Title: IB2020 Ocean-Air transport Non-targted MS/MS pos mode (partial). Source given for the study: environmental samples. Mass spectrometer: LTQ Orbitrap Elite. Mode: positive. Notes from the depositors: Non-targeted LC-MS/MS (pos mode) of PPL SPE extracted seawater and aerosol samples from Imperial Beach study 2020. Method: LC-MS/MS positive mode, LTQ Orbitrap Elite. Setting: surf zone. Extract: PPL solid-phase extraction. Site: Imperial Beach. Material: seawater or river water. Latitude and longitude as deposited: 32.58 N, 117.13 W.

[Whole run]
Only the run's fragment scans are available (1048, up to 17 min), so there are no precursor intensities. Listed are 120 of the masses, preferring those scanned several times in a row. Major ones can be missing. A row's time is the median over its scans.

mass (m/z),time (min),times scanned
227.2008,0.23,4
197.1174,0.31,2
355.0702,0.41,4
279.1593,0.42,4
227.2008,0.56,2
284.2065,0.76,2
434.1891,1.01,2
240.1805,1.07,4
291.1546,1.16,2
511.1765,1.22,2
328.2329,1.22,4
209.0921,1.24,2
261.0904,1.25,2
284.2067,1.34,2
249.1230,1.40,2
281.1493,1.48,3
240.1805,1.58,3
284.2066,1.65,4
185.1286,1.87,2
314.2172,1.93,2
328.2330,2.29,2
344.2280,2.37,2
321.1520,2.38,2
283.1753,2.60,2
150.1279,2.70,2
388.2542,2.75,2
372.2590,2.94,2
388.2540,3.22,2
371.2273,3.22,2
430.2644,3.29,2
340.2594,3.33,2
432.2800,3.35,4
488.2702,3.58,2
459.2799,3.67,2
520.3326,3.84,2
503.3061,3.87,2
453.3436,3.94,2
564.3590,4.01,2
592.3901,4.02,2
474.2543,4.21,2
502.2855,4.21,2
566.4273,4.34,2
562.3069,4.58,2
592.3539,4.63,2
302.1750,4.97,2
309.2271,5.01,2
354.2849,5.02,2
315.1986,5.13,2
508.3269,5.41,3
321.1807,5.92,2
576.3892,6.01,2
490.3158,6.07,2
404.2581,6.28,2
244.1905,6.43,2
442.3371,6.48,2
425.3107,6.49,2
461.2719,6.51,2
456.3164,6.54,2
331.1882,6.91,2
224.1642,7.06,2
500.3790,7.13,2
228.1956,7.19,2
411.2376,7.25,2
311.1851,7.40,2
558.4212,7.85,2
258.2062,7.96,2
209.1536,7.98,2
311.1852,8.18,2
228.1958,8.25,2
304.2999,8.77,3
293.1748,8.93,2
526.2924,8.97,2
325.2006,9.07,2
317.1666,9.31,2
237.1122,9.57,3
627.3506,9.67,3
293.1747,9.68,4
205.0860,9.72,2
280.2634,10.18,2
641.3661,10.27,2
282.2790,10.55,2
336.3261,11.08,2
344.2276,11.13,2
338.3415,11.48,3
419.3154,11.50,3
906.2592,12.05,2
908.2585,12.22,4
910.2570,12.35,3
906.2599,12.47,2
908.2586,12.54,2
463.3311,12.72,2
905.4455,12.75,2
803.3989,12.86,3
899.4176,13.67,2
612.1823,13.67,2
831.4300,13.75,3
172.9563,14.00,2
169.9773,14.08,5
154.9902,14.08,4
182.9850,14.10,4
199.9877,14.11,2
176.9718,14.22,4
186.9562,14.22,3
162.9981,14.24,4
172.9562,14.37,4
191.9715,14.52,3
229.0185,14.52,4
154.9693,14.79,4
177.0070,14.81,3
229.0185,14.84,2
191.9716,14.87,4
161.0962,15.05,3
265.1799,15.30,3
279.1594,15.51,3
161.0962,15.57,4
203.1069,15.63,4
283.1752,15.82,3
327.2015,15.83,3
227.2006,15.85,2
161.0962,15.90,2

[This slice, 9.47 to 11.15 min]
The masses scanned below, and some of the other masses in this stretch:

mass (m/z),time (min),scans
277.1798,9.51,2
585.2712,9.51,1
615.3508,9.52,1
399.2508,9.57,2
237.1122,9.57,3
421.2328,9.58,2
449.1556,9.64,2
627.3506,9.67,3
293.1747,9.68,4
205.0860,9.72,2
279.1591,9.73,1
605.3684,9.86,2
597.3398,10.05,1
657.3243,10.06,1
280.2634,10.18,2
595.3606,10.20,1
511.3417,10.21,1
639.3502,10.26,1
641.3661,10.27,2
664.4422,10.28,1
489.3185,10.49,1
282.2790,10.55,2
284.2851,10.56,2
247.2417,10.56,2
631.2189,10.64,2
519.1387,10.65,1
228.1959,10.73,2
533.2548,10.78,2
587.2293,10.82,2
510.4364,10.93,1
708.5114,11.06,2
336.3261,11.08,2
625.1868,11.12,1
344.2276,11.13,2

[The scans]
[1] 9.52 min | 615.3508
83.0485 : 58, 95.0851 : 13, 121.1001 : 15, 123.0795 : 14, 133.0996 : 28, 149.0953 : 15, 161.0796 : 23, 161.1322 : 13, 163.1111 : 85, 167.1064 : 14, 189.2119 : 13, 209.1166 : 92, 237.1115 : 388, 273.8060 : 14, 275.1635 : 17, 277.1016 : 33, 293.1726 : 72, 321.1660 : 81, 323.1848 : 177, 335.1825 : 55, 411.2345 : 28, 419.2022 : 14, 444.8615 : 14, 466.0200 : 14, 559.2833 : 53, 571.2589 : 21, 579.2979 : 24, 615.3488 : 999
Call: Fragments with one fitting formula: 163.1111 C11H15O+, 83.0485 C5H7O+.

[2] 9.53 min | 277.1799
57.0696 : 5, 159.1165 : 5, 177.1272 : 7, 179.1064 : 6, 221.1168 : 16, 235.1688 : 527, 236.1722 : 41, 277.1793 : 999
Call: Likely formula C17H24O3 ([M+H]+, ion C17H25O3+).
Peak formulas, by exact mass:
  m/z 235.1688 C15H23O2+ loss of C2H2O
  m/z 277.1793 precursor
Candidates for C17H24O3 [M+H]+, with the chance of each:
  (3,6-ditert-butyl-2-formylphenyl) acetate, CC(=O)Oc1c(C(C)(C)C)ccc(C(C)(C)C)c1C=O 0.09
  (2,6-ditert-butyl-4-formylphenyl) acetate, CC(=O)Oc1c(C(C)(C)C)cc(C=O)cc1C(C)(C)C 0.04
  CC(=O)OC=C1C=C(C(C)(C)C)C(=O)C(C(C)(C)C)=C1 0.03
  not listed 0.84

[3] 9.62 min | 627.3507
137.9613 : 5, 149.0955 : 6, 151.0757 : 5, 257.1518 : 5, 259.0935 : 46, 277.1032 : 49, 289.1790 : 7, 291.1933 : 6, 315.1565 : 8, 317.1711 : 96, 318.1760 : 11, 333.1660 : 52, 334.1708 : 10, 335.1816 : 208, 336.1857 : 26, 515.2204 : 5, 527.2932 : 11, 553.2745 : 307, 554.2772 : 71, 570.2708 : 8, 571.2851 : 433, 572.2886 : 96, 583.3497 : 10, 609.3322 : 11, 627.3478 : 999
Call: Ion formula probably C34H52NaO9+.
Peak formulas, by exact mass:
  m/z 259.0935 C13H16NaO4+
  m/z 277.1032 C13H18NaO5+
  m/z 317.1711 C17H26NaO4+
  m/z 333.1660 C17H26NaO5+
  m/z 335.1816 C17H28NaO5+
  m/z 553.2745 C30H42NaO8+ loss of C4H10O
  m/z 571.2851 C30H44NaO9+ loss of C4H8
  m/z 627.3478 precursor

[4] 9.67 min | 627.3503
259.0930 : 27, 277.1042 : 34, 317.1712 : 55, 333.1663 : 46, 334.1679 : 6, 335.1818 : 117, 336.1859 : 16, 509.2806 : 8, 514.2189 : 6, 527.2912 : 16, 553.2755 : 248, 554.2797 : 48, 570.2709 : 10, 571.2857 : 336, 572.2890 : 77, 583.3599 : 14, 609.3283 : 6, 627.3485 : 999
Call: Ion formula probably C34H52NaO9+.
Peak formulas, by exact mass:
  m/z 259.0930 C13H16NaO4+
  m/z 277.1042 C13H18NaO5+
  m/z 317.1712 C17H26NaO4+
  m/z 333.1663 C17H26NaO5+
  m/z 335.1818 C17H28NaO5+
  m/z 553.2755 C30H42NaO8+ loss of C4H10O
  m/z 571.2857 C30H44NaO9+ loss of C4H8
  m/z 583.3599 C33H52NaO7+ loss of CO2
  m/z 627.3485 precursor

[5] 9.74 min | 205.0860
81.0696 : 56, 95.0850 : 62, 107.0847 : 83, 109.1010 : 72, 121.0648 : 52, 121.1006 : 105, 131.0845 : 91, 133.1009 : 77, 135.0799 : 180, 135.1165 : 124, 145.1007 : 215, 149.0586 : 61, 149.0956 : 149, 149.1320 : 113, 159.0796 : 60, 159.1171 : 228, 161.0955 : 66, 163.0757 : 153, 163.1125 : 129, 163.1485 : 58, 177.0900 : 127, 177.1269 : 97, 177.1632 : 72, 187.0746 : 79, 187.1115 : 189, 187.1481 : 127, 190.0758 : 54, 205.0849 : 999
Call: Ion formula C12H13O3+; adduct and structure open.
Peak formulas, by exact mass:
  m/z 81.0696 C6H9+ loss of C6H4O3
  m/z 107.0847 C8H11+ loss of C4H2O3
  m/z 121.0648 C8H9O+ loss of C4H4O2
  m/z 121.1006 C9H13+ loss of C3O3
  m/z 131.0845 C10H11+ loss of C2H2O3
  m/z 133.1009 C10H13+ loss of C2O3
  m/z 135.0799 C9H11O+ loss of C3H2O2
  m/z 149.0586 C9H9O2+ loss of C3H4O
  m/z 149.0956 C10H13O+ loss of C2O2
  m/z 159.0796 C11H11O+ loss of CH2O2
  m/z 161.0955 C11H13O+ loss of CO2
  m/z 163.0757 C10H11O2+ loss of C2H2O
  m/z 177.0900 C11H13O2+ loss of CO
  m/z 187.0746 C12H11O2+ loss of H2O
  m/z 205.0849 precursor

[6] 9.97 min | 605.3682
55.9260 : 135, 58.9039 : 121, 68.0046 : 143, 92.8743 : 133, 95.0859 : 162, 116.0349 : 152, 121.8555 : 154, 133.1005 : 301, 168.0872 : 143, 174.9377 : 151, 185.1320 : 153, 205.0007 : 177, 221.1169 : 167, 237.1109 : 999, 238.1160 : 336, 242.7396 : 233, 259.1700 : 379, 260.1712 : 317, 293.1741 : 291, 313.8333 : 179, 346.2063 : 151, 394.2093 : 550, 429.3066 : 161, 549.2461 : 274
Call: Fragments with one fitting formula: 168.0872 C6H10N5O+, 133.1005 C10H13+.

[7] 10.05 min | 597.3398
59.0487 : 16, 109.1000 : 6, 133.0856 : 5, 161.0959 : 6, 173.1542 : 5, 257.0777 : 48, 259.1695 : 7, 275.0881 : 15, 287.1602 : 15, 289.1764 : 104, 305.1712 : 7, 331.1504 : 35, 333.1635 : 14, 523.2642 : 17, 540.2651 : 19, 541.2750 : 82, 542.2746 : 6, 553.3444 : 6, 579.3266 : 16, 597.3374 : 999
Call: Losses from the precursor: H2O to 579.3266, C4H8 to 541.2750. Fragments with one fitting formula: 59.0487 C3H7O+.

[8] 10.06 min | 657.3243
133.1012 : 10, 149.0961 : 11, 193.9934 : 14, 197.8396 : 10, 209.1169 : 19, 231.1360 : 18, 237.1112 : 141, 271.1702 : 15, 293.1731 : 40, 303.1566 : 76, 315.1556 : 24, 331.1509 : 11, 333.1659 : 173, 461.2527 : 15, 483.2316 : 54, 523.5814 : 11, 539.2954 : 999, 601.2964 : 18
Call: Ion formula probably C34H50NaO11+.
Peak formulas, by exact mass:
  m/z 237.1112 C13H17O4+
  m/z 293.1731 C17H25O4+
  m/z 303.1566 C16H24NaO4+
  m/z 333.1659 C17H26NaO5+
  m/z 483.2316 C26H36NaO7+ loss of C8H14O4
  m/z 539.2954 C30H44NaO7+ loss of C4H6O4

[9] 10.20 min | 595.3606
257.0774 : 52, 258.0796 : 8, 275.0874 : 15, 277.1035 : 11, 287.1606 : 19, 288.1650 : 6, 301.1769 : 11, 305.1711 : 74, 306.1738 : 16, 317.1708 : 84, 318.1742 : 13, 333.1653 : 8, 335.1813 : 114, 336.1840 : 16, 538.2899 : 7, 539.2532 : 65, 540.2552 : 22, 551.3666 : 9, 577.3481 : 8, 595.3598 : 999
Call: Ion formula probably C34H52NaO7+.
Peak formulas, by exact mass:
  m/z 257.0774 C13H14NaO4+
  m/z 275.0874 C13H16NaO5+
  m/z 277.1035 C13H18NaO5+
  m/z 287.1606 C16H24NaO3+
  m/z 301.1769 C17H26NaO3+
  m/z 305.1711 C16H26NaO4+
  m/z 317.1708 C17H26NaO4+
  m/z 333.1653 C17H26NaO5+
  m/z 335.1813 C17H28NaO5+
  m/z 551.3666 C33H52NaO5+ loss of CO2
  m/z 577.3481 C34H50NaO6+ loss of H2O
  m/z 595.3598 precursor

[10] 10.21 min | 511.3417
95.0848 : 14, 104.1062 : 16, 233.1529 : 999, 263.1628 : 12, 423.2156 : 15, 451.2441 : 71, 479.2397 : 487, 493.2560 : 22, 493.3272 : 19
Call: Ion formula probably C32H47O5+.
Peak formulas, by exact mass:
  m/z 233.1529 C15H21O2+
Candidates for C32H46O5 [M+H]+, with the chance of each:
  CCCCOC(=O)CCc1ccc(OC(=O)c2cc(C(C)(C)C)c(O)c(C(C)(C)C)c2)c(C(C)(C)C)c1 0.13
  CCCCC(Cc1ccc(OC(=O)c2cc(C(C)(C)C)c(O)c(C(C)(C)C)c2)c(C(C)(C)C)c1)C(=O)O 0.04
  not listed 0.83

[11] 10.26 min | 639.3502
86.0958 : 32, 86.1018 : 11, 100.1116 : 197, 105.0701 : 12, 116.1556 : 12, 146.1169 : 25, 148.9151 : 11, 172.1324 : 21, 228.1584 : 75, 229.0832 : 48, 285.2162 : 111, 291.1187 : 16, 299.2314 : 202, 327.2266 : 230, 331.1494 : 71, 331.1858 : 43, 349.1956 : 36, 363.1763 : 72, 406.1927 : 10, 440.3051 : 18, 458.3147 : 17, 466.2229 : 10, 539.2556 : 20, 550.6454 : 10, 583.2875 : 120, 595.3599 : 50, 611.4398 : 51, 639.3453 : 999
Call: Losses from the precursor: CO2 to 595.3599, C4H8 to 583.2875. Fragments with one fitting formula: 172.1324 C9H18NO2+, 146.1169 C7H16NO2+, 100.1116 C6H14N+, 86.0958 C5H12N+.

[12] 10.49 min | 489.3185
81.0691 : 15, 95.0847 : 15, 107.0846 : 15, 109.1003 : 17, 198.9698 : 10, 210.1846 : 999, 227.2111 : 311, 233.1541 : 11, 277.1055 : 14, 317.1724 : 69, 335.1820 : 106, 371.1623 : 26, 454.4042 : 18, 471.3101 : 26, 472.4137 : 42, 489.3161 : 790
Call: Ion formula probably C24H50KO7+. This ion alone may not settle the call. Some main peaks are unassigned, so the spectrum may be mixed.

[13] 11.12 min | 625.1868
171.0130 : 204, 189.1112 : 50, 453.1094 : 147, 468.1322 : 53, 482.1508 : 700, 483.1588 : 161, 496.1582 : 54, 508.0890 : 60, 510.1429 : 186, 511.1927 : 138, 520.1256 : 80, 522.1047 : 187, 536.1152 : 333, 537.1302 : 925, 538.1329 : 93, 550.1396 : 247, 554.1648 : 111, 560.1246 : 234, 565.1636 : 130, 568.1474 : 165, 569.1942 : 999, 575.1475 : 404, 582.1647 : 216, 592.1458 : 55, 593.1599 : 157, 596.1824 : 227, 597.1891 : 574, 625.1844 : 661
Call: Losses from the precursor: CO to 597.1891, CH4O to 593.1599, C2H4O2 to 565.1636.

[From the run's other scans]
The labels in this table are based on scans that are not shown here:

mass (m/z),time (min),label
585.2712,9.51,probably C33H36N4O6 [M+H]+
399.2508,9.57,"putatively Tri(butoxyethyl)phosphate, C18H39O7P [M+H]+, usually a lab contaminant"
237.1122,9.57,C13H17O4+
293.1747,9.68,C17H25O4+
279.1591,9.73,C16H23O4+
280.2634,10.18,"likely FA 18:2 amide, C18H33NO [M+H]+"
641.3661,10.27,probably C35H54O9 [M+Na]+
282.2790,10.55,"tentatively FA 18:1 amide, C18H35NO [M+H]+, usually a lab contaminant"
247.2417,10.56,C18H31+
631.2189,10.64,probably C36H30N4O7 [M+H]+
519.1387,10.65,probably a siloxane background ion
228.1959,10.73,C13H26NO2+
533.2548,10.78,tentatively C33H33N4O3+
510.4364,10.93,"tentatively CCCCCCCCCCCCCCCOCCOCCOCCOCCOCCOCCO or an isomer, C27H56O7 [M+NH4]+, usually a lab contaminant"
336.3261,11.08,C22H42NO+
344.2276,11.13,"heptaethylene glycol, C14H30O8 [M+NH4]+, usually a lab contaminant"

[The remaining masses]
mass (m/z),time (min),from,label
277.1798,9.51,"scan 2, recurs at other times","probably C17H24O3 [M+H]+ (perhaps background, or a peak's tail)"
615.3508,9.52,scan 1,unassigned
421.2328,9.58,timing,"probably [M+Na]+ of the molecule that gives 399.2508 (putatively Tri(butoxyethyl)phosphate), usually a lab contaminant"
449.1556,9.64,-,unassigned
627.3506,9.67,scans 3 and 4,tentatively C34H52NaO9+
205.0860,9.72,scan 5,C12H13O3+
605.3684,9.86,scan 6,unassigned
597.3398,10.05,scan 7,unassigned
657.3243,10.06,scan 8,tentatively C34H50NaO11+
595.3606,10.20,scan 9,tentatively C34H52NaO7+
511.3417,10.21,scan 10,tentatively C32H47O5+
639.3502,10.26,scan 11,unassigned
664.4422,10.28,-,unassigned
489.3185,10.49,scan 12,tentatively C24H50KO7+ (the spectrum may be mixed)
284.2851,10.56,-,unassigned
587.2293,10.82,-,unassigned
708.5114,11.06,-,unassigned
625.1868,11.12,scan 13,unassigned

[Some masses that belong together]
- At 9.57 min, 2 masses probably come from one molecule, putatively Tri(butoxyethyl)phosphate (C18H39O7P), usually a lab contaminant: 399.2508 [M+H]+ and 421.2328 [M+Na]+.